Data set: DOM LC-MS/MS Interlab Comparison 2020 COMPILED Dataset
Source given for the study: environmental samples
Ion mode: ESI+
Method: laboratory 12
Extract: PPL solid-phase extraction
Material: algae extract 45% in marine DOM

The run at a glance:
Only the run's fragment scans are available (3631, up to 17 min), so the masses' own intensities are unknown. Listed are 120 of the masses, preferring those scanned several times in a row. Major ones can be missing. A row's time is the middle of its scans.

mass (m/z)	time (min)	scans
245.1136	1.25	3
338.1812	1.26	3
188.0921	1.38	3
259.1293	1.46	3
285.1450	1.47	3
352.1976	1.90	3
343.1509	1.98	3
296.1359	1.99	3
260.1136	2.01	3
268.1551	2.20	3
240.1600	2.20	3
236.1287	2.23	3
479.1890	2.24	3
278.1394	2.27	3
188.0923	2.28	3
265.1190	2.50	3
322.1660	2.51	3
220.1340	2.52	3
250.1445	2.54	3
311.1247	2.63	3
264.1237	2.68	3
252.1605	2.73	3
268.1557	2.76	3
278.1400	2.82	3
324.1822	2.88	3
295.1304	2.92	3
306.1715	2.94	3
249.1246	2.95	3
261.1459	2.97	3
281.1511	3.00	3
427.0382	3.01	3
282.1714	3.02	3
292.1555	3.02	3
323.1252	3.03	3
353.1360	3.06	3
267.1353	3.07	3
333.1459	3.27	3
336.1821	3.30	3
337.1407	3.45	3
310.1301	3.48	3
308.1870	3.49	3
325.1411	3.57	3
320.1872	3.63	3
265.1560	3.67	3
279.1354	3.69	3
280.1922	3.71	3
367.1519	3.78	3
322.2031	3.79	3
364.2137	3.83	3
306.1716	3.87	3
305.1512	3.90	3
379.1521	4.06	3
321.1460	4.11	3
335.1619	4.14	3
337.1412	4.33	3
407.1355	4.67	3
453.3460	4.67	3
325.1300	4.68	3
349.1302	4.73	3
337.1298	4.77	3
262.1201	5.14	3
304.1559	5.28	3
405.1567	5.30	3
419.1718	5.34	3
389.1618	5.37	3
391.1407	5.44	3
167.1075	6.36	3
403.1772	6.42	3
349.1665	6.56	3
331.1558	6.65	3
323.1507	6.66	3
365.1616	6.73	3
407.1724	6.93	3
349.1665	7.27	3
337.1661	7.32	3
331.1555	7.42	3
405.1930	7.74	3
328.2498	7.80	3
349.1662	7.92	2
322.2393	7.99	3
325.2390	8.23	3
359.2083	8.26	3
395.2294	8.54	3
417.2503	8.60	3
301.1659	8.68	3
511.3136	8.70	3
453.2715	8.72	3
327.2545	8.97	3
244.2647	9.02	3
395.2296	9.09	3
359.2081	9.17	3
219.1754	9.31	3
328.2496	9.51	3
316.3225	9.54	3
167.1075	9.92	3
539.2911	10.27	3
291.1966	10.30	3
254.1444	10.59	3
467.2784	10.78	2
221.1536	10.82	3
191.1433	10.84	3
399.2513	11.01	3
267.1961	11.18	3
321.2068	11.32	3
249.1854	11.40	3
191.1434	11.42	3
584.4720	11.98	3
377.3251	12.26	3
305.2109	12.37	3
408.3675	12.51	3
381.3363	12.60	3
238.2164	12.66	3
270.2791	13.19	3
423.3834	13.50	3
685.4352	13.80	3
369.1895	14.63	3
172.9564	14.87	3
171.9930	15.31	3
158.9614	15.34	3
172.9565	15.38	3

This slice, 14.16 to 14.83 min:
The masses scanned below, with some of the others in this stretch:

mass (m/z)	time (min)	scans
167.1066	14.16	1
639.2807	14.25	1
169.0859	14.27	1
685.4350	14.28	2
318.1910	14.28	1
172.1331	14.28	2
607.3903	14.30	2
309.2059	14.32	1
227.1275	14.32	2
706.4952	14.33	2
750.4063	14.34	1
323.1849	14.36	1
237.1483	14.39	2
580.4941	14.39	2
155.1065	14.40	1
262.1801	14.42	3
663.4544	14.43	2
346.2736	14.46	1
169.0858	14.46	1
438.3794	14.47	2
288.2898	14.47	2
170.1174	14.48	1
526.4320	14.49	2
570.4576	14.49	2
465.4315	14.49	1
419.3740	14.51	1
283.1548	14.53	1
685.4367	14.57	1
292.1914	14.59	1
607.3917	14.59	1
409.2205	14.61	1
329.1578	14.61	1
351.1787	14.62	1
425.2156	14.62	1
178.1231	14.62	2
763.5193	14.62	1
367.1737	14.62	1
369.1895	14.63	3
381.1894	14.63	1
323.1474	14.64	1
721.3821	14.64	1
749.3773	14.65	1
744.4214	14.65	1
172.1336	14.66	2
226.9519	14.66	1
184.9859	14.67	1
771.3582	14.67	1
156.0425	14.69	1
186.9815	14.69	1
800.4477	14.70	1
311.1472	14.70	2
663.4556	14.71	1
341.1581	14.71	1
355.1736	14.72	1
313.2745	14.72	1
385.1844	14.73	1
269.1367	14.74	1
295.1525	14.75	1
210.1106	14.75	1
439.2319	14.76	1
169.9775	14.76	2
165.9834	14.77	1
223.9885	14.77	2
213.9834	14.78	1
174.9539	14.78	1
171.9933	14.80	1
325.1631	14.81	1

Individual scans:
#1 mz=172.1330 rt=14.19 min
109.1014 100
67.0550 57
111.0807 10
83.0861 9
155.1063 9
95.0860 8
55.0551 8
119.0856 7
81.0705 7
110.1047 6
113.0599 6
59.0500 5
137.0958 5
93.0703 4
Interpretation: Composition C9H18NO2+; not identified further.
Peak formulas, by exact mass: m/z 119.0856 C9H11+ loss of 2 H2O + NH3; m/z 113.0599 C6H9O2+ loss of C3H9N; m/z 111.0807 C7H11O+ loss of C2H7NO; m/z 109.1014 C8H13+ loss of CH5NO2; m/z 95.0860 C7H11+ loss of C2H7NO2; m/z 93.0703 C7H9+; m/z 83.0861 C6H11+ loss of C3H7NO2; m/z 81.0705 C6H9+ loss of C3H9NO2; m/z 67.0550 C5H7+; m/z 59.0500 C3H7O+; m/z 55.0551 C4H7+

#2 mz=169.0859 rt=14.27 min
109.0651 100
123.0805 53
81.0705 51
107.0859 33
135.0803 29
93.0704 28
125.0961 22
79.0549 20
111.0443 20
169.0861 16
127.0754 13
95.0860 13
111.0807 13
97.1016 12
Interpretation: Composition C9H13O3+; not identified further.
Peak formulas, by exact mass: m/z 169.0861 C9H13O3+ precursor; m/z 127.0754 C7H11O2+ loss of C2H2O; m/z 125.0961 C8H13O+ loss of CO2; m/z 111.0807 C7H11O+ loss of C2H2O2; m/z 111.0443 C6H7O2+ loss of C3H6O; m/z 109.0651 C7H9O+ loss of C2H4O2; m/z 107.0859 C8H11+ loss of CH2O3; m/z 97.1016 C7H13+ loss of C2O3; m/z 95.0860 C7H11+ loss of C2H2O3; m/z 93.0704 C7H9+ loss of C2H4O3; m/z 81.0705 C6H9+ loss of C3H4O3; m/z 79.0549 C6H7+ loss of C3H6O3

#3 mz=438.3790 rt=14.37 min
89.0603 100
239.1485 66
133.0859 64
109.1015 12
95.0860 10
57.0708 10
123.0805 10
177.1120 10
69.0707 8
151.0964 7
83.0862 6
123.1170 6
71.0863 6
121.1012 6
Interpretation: Likely formula C23H48O6 ([M+NH4]+, ion C23H52NO6+).
Peak formulas, by exact mass: m/z 151.0964 C6H15O4+; m/z 123.1170 C9H15+; m/z 109.1015 C8H13+; m/z 95.0860 C7H11+; m/z 83.0862 C6H11+; m/z 71.0863 C5H11+; m/z 69.0707 C5H9+; m/z 57.0708 C4H9+

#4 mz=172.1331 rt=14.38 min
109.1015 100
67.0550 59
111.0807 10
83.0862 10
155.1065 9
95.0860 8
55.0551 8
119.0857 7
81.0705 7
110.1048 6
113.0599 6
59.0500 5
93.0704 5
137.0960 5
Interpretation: Composition C9H18NO2+; not identified further.
Peak formulas, by exact mass: m/z 137.0960 C9H13O+ loss of H2O + NH3; m/z 119.0857 C9H11+ loss of 2 H2O + NH3; m/z 113.0599 C6H9O2+ loss of C3H9N; m/z 111.0807 C7H11O+ loss of C2H7NO; m/z 109.1015 C8H13+ loss of CH5NO2; m/z 95.0860 C7H11+ loss of C2H7NO2; m/z 93.0704 C7H9+; m/z 83.0862 C6H11+ loss of C3H7NO2; m/z 81.0705 C6H9+ loss of C3H9NO2; m/z 67.0550 C5H7+; m/z 59.0500 C3H7O+; m/z 55.0551 C4H7+

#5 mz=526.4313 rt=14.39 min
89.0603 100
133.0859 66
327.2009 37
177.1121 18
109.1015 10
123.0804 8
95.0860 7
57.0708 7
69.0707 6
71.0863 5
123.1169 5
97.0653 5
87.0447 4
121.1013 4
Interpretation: Likely formula C27H56O8 ([M+NH4]+, ion C27H60NO8+). Class: Organooxygen compounds.
Peak formulas, by exact mass: m/z 123.1169 C9H15+; m/z 109.1015 C8H13+; m/z 97.0653 C6H9O+; m/z 95.0860 C7H11+; m/z 87.0447 C4H7O2+; m/z 71.0863 C5H11+; m/z 69.0707 C5H9+; m/z 57.0708 C4H9+
Chance of each structure for C27H56O8 [M+NH4]+: 0.19 CCCCCCCCCCCCCOCCOCCOCCOCCOCCOCCOCCO; 0.10 CCCCCCCCCCCC(C)OCCOCCOCCOCCOCCOCCOCCO (in silico); 0.71 other

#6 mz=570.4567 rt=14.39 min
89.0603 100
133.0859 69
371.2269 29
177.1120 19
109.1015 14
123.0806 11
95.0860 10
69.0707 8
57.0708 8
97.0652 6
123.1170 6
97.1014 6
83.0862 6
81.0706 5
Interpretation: Likely formula C29H60O9 ([M+NH4]+, ion C29H64NO9+). Class: Organooxygen compounds.
Peak formulas, by exact mass: m/z 123.1170 C9H15+; m/z 109.1015 C8H13+; m/z 97.1014 C7H13+; m/z 97.0652 C6H9O+; m/z 95.0860 C7H11+; m/z 89.0603 C4H9O2+; m/z 83.0862 C6H11+; m/z 81.0706 C6H9+; m/z 69.0707 C5H9+; m/z 57.0708 C4H9+

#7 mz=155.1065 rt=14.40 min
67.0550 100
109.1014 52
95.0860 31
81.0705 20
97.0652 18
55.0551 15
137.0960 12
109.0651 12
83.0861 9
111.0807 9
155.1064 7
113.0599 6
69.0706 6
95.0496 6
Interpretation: Likely formula C9H14O2 ([M+H]+, ion C9H15O2+).
Peak formulas, by exact mass: m/z 155.1064 C9H15O2+ precursor; m/z 137.0960 C9H13O+ loss of H2O; m/z 113.0599 C6H9O2+ loss of C3H6; m/z 111.0807 C7H11O+ loss of C2H4O; m/z 109.1014 C8H13+ loss of CH2O2; m/z 109.0651 C7H9O+ loss of C2H6O; m/z 97.0652 C6H9O+ loss of C3H6O; m/z 95.0860 C7H11+ loss of C2H4O2; m/z 95.0496 C6H7O+ loss of C3H8O; m/z 83.0861 C6H11+ loss of C3H4O2; m/z 81.0705 C6H9+ loss of C3H6O2; m/z 69.0706 C5H9+ loss of C4H6O2; m/z 67.0550 C5H7+ loss of C4H8O2; m/z 55.0551 C4H7+
Chance of each structure for C9H14O2 [M+H]+: 0.12 5-pent-1-enyloxolan-2-one, CCCC=CC1CCC(=O)O1; 0.88 other

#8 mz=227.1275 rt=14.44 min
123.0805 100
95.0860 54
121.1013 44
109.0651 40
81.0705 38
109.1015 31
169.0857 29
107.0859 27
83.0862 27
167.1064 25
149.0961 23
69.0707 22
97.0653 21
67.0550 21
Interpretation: Likely formula C12H18O4 ([M+H]+, ion C12H19O4+).
Peak formulas, by exact mass: m/z 149.0961 C10H13O+ loss of C2H6O3; m/z 109.1015 C8H13+; m/z 109.0651 C7H9O+; m/z 107.0859 C8H11+; m/z 97.0653 C6H9O+; m/z 95.0860 C7H11+; m/z 83.0862 C6H11+; m/z 81.0705 C6H9+; m/z 69.0707 C5H9+; m/z 67.0550 C5H7+

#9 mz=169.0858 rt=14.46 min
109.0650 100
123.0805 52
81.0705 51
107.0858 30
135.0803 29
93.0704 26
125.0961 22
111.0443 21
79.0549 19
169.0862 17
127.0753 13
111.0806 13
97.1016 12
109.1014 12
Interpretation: Composition C9H13O3+; not identified further.
Peak formulas, by exact mass: m/z 169.0862 C9H13O3+ precursor; m/z 127.0753 C7H11O2+ loss of C2H2O; m/z 125.0961 C8H13O+ loss of CO2; m/z 111.0806 C7H11O+ loss of C2H2O2; m/z 111.0443 C6H7O2+ loss of C3H6O; m/z 109.0650 C7H9O+ loss of C2H4O2; m/z 107.0858 C8H11+ loss of CH2O3; m/z 97.1016 C7H13+ loss of C2O3; m/z 93.0704 C7H9+ loss of C2H4O3; m/z 81.0705 C6H9+ loss of C3H4O3; m/z 79.0549 C6H7+ loss of C3H6O3

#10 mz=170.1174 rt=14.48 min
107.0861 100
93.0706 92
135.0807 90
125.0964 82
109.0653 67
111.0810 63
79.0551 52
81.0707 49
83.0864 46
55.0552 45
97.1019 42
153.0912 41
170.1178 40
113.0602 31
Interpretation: Composition C9H16NO2+; not identified further.
Peak formulas, by exact mass: m/z 170.1178 C9H16NO2+ precursor; m/z 153.0912 C9H13O2+ loss of NH3; m/z 125.0964 C8H13O+ loss of CH3NO; m/z 113.0602 C6H9O2+ loss of C3H7N; m/z 111.0810 C7H11O+ loss of C2H5NO; m/z 109.0653 C7H9O+ loss of C2H7NO; m/z 107.0861 C8H11+ loss of CH5NO2; m/z 97.1019 C7H13+ loss of C2H3NO2; m/z 93.0706 C7H9+ loss of C2H7NO2; m/z 83.0864 C6H11+ loss of C3H5NO2; m/z 81.0707 C6H9+ loss of C3H7NO2; m/z 79.0551 C6H7+ loss of C3H9NO2; m/z 55.0552 C4H7+

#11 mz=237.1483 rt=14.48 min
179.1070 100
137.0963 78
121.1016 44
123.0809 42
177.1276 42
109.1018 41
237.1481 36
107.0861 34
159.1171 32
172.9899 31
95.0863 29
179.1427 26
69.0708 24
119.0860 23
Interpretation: Composition C14H21O3+; not identified further.
Peak formulas, by exact mass: m/z 237.1481 C14H21O3+ precursor; m/z 179.1070 C11H15O2+ loss of C3H6O; m/z 177.1276 C12H17O+ loss of C2H4O2; m/z 159.1171 C12H15+ loss of C2H6O3; m/z 137.0963 C9H13O+; m/z 119.0860 C9H11+; m/z 109.1018 C8H13+; m/z 107.0861 C8H11+; m/z 95.0863 C7H11+; m/z 69.0708 C5H9+
Chance of each structure for C14H20O3 [M+H]+: 0.19 CC(=O)C=C(C)C12OOC(C=C1C)CC2(C)C; 0.05 CC(=O)C=C(C)C12OC1(C)C1OC1CC2(C)C; 0.76 other

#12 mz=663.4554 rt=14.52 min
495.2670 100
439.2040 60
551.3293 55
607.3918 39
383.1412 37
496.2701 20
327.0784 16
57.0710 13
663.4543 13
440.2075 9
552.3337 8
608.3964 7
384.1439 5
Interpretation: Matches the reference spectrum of Tris(2,4-di-tert-butylphenyl)phosphate. Formula C42H63O4P, ion [M+H]+, structure CC(C)(C)c1ccc(OP(=O)(Oc2ccc(C(C)(C)C)cc2C(C)(C)C)Oc2ccc(C(C)(C)C)cc2C(C)(C)C)c(C(C)(C)C)c1.
Peak formulas, by exact mass: m/z 663.4543 C42H64O4P+ precursor; m/z 607.3918 C38H56O4P+ loss of C4H8; m/z 551.3293 C34H48O4P+; m/z 495.2670 C30H40O4P+; m/z 439.2040 C26H32O4P+; m/z 383.1412 C22H24O4P+; m/z 327.0784 C18H16O4P+

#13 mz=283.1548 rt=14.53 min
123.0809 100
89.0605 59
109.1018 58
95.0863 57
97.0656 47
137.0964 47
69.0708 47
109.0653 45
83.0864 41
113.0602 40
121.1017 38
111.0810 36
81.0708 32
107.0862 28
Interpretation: Composition C15H23O5+; not identified further.
Peak formulas, by exact mass: m/z 137.0964 C9H13O+; m/z 113.0602 C6H9O2+; m/z 111.0810 C7H11O+; m/z 109.1018 C8H13+; m/z 109.0653 C7H9O+; m/z 107.0862 C8H11+; m/z 97.0656 C6H9O+; m/z 95.0863 C7H11+; m/z 89.0605 C4H9O2+; m/z 83.0864 C6H11+; m/z 81.0708 C6H9+; m/z 69.0708 C5H9+

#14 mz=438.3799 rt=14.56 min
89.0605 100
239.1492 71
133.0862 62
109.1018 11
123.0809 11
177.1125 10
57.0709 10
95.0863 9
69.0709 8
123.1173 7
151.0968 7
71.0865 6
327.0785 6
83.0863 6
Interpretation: Likely formula C23H48O6 ([M+NH4]+, ion C23H52NO6+). Class: Organooxygen compounds.
Peak formulas, by exact mass: m/z 239.1492 C10H23O6+; m/z 151.0968 C6H15O4+; m/z 123.1173 C9H15+; m/z 109.1018 C8H13+; m/z 95.0863 C7H11+; m/z 83.0863 C6H11+; m/z 71.0865 C5H11+; m/z 69.0709 C5H9+; m/z 57.0709 C4H9+

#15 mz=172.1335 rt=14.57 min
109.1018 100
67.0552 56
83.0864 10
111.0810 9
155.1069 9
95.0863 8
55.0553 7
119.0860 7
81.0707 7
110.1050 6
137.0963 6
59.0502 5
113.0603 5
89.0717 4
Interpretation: Composition C9H18NO2+; not identified further.
Peak formulas, by exact mass: m/z 155.1069 C9H15O2+ loss of NH3; m/z 137.0963 C9H13O+ loss of H2O + NH3; m/z 119.0860 C9H11+ loss of 2 H2O + NH3; m/z 113.0603 C6H9O2+ loss of C3H9N; m/z 111.0810 C7H11O+ loss of C2H7NO; m/z 109.1018 C8H13+ loss of CH5NO2; m/z 95.0863 C7H11+ loss of C2H7NO2; m/z 83.0864 C6H11+ loss of C3H7NO2; m/z 81.0707 C6H9+ loss of C3H9NO2; m/z 67.0552 C5H7+; m/z 59.0502 C3H7O+; m/z 55.0553 C4H7+

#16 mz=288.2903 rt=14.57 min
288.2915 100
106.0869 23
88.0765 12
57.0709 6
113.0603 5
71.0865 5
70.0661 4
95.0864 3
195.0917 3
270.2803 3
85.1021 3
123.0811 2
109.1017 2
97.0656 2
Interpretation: Composition C17H38NO2+; not identified further.
Peak formulas, by exact mass: m/z 288.2915 C17H38NO2+ precursor; m/z 270.2803 C17H36NO+ loss of H2O; m/z 109.1017 C8H13+; m/z 97.0656 C6H9O+; m/z 95.0864 C7H11+; m/z 85.1021 C6H13+; m/z 71.0865 C5H11+; m/z 57.0709 C4H9+

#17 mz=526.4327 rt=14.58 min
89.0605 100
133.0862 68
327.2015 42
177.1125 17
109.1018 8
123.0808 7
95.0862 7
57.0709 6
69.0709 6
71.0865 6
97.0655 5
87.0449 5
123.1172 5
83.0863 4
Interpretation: Likely formula C27H56O8 ([M+NH4]+, ion C27H60NO8+). Class: Organooxygen compounds.
Peak formulas, by exact mass: m/z 327.2015 C14H31O8+; m/z 123.1172 C9H15+; m/z 109.1018 C8H13+; m/z 97.0655 C6H9O+; m/z 95.0862 C7H11+; m/z 87.0449 C4H7O2+; m/z 83.0863 C6H11+; m/z 71.0865 C5H11+; m/z 69.0709 C5H9+; m/z 57.0709 C4H9+
Chance of each structure for C27H56O8 [M+NH4]+: 0.19 CCCCCCCCCCCCCOCCOCCOCCOCCOCCOCCOCCO; 0.10 CCCCCCCCCCCC(C)OCCOCCOCCOCCOCCOCCOCCO (in silico); 0.71 other

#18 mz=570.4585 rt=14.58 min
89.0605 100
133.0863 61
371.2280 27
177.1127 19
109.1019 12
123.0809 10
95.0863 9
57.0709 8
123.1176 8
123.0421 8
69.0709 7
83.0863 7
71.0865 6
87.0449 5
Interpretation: Likely formula C29H60O9 ([M+NH4]+, ion C29H64NO9+). Class: Organooxygen compounds.
Peak formulas, by exact mass: m/z 371.2280 C16H35O9+; m/z 177.1127 C8H17O4+; m/z 123.1176 C9H15+; m/z 109.1019 C8H13+; m/z 95.0863 C7H11+; m/z 89.0605 C4H9O2+; m/z 87.0449 C4H7O2+; m/z 83.0863 C6H11+; m/z 71.0865 C5H11+; m/z 69.0709 C5H9+; m/z 57.0709 C4H9+

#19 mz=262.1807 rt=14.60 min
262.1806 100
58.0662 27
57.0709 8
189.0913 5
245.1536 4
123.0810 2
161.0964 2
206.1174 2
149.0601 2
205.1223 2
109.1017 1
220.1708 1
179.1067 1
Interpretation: Composition C16H24NO2+; not identified further.
Peak formulas, by exact mass: m/z 262.1806 C16H24NO2+ precursor; m/z 245.1536 C16H21O2+ loss of NH3; m/z 220.1708 C14H22NO+ loss of C2H2O; m/z 205.1223 C13H17O2+ loss of C3H7N; m/z 189.0913 C12H13O2+ loss of C4H11N; m/z 179.1067 C11H15O2+ loss of C5H9N; m/z 161.0964 C11H13O+; m/z 149.0601 C9H9O2+; m/z 109.1017 C8H13+; m/z 58.0662 C3H8N+; m/z 57.0709 C4H9+

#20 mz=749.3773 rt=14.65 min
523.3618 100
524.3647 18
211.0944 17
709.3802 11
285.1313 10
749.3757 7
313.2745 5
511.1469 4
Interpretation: Tentatively the lipid SQDG 25:1;O2 (C34H62O14S, [M+Na]+). This ion alone may not settle the call.
Peak formulas, by exact mass: m/z 749.3757 C34H62NaO14S+ precursor; m/z 511.1469 C18H32NaO13S+; m/z 313.2745 C19H37O3+; m/z 211.0944 C9H16NaO4+

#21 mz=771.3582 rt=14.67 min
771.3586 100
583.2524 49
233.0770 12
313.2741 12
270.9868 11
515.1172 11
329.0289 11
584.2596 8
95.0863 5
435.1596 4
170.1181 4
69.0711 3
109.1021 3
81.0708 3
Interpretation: Appears at about the same time as scan 20, and together they fit one molecule, C34H62O14S, as [M+Na]+ there and [M+2Na-H]+ here. Without that clue: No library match. No confident formula. Small ions: 109.1021 C8H13+, 95.0863 C7H11+, 81.0708 C6H9+, 69.0711 C5H9+.

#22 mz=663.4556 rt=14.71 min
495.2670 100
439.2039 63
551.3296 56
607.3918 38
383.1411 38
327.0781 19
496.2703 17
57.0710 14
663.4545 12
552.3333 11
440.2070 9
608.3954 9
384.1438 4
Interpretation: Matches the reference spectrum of Tris(2,4-di-tert-butylphenyl)phosphate. Formula C42H63O4P, ion [M+H]+, structure CC(C)(C)c1ccc(OP(=O)(Oc2ccc(C(C)(C)C)cc2C(C)(C)C)Oc2ccc(C(C)(C)C)cc2C(C)(C)C)c(C(C)(C)C)c1. (Organic acids and derivatives > Organic phosphoric acids and derivatives).
Peak formulas, by exact mass: m/z 663.4545 C42H64O4P+ precursor; m/z 607.3918 C38H56O4P+ loss of C4H8; m/z 551.3296 C34H48O4P+; m/z 495.2670 C30H40O4P+; m/z 439.2039 C26H32O4P+; m/z 383.1411 C22H24O4P+; m/z 327.0781 C18H16O4P+

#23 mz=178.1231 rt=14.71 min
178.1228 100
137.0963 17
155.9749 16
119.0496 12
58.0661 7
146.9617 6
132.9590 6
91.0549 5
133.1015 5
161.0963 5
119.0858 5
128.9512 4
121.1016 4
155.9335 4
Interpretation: Composition C11H16NO+; not identified further.
Peak formulas, by exact mass: m/z 178.1228 C11H16NO+ precursor; m/z 161.0963 C11H13O+ loss of NH3; m/z 137.0963 C9H13O+ loss of C2H3N; m/z 119.0858 C9H11+ loss of C2H5NO; m/z 119.0496 C8H7O+ loss of C3H9N; m/z 91.0549 C7H7+ loss of C4H9NO; m/z 58.0661 C3H8N+

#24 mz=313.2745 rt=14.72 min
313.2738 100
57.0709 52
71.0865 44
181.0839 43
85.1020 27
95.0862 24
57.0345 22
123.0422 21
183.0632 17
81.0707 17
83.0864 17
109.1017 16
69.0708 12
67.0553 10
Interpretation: Composition C19H37O3+; not identified further.
Peak formulas, by exact mass: m/z 313.2738 C19H37O3+ precursor; m/z 109.1017 C8H13+; m/z 95.0862 C7H11+; m/z 85.1020 C6H13+; m/z 83.0864 C6H11+; m/z 81.0707 C6H9+; m/z 71.0865 C5H11+; m/z 69.0708 C5H9+; m/z 67.0553 C5H7+; m/z 57.0709 C4H9+; m/z 57.0345 C3H5O+

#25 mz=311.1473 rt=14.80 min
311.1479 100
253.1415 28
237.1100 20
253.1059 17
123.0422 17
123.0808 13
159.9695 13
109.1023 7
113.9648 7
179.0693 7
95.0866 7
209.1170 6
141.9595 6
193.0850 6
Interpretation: Likely formula C14H24O6 ([M+Na]+, ion C14H24NaO6+).
Peak formulas, by exact mass: m/z 311.1479 C14H24NaO6+ precursor; m/z 253.1415 C12H22NaO4+ loss of C2H2O2; m/z 253.1059 C11H18NaO5+ loss of C3H6O; m/z 237.1100 C11H18NaO4+ loss of C3H6O2; m/z 209.1170 C10H18NaO3+; m/z 193.0850 C9H14NaO3+; m/z 179.0693 C8H12NaO3+; m/z 123.0422 C5H8NaO2+; m/z 109.1023 C8H13+; m/z 95.0866 C7H11+

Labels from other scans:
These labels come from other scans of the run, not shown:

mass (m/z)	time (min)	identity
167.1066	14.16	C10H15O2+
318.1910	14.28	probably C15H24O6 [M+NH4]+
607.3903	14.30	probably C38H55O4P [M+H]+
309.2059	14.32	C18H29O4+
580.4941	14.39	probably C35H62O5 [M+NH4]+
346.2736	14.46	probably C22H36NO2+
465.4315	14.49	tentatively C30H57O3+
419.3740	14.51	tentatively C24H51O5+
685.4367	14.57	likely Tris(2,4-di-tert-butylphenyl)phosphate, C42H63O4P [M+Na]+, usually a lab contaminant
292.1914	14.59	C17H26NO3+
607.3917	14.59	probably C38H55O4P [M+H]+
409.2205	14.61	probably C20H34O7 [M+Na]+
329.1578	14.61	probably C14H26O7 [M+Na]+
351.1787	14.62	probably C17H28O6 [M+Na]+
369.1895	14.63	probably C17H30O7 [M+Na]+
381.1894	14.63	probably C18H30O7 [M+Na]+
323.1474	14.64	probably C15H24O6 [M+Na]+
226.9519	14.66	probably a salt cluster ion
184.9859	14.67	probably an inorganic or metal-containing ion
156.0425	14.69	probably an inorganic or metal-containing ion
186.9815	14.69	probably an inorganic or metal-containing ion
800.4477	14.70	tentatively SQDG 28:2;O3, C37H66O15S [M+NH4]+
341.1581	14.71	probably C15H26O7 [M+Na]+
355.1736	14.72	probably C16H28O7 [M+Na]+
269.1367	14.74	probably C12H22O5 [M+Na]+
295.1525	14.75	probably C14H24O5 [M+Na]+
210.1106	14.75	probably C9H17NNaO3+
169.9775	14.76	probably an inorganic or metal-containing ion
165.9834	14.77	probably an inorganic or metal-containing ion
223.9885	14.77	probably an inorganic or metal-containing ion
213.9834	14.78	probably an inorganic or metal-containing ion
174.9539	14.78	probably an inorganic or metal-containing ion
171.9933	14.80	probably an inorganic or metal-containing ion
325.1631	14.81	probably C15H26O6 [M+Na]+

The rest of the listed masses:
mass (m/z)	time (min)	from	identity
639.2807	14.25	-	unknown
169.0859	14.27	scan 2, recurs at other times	C9H13O3+ (perhaps background, or a peak's tail)
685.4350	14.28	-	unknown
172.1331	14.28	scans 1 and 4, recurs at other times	C9H18NO2+ (perhaps background, or a peak's tail)
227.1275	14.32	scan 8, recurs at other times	probably C12H18O4 [M+H]+ (perhaps background, or a peak's tail)
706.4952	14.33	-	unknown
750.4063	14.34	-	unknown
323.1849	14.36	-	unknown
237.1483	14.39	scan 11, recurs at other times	C14H21O3+ (perhaps background, or a peak's tail)
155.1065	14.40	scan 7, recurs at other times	probably C9H14O2 [M+H]+ (perhaps background, or a peak's tail)
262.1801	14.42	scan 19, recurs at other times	C16H24NO2+ (perhaps background, or a peak's tail)
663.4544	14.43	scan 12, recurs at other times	putatively Tris(2,4-di-tert-butylphenyl)phosphate, C42H63O4P [M+H]+, usually a lab contaminant (perhaps background, or a peak's tail)
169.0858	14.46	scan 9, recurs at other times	C9H13O3+ (perhaps background, or a peak's tail)
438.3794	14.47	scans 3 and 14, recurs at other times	probably C23H48O6 [M+NH4]+ (perhaps background, or a peak's tail)
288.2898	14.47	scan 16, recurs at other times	C17H38NO2+ (perhaps background, or a peak's tail)
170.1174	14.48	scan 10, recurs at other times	C9H16NO2+ (perhaps background, or a peak's tail)
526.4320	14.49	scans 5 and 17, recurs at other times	probably C27H56O8 [M+NH4]+ (perhaps background, or a peak's tail)
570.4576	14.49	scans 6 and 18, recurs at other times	probably C29H60O9 [M+NH4]+ (perhaps background, or a peak's tail)
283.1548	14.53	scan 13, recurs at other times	C15H23O5+ (perhaps background, or a peak's tail)
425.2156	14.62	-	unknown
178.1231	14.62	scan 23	C11H16NO+
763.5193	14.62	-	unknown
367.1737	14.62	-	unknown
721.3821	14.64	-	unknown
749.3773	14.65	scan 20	tentatively SQDG 25:1;O2, C34H62O14S [M+Na]+
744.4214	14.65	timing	probably [M+NH4]+ of the molecule that gives 749.3773 (tentatively SQDG 25:1;O2)
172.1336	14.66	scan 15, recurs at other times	C9H18NO2+ (perhaps background, or a peak's tail)
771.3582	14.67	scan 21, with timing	probably [M+2Na-H]+ of the molecule that gives 749.3773 (tentatively SQDG 25:1;O2)
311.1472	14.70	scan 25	probably C14H24O6 [M+Na]+
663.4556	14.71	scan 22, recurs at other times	putatively Tris(2,4-di-tert-butylphenyl)phosphate, C42H63O4P [M+H]+, usually a lab contaminant (perhaps background, or a peak's tail)
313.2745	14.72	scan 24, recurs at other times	C19H37O3+ (perhaps background, or a peak's tail)
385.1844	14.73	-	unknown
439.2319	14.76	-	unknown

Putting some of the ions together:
- At 14.65 min, 3 masses probably come from one molecule, tentatively SQDG 25:1;O2 (C34H62O14S): 749.3773 [M+Na]+, 744.4214 [M+NH4]+ and 771.3582 [M+2Na-H]+.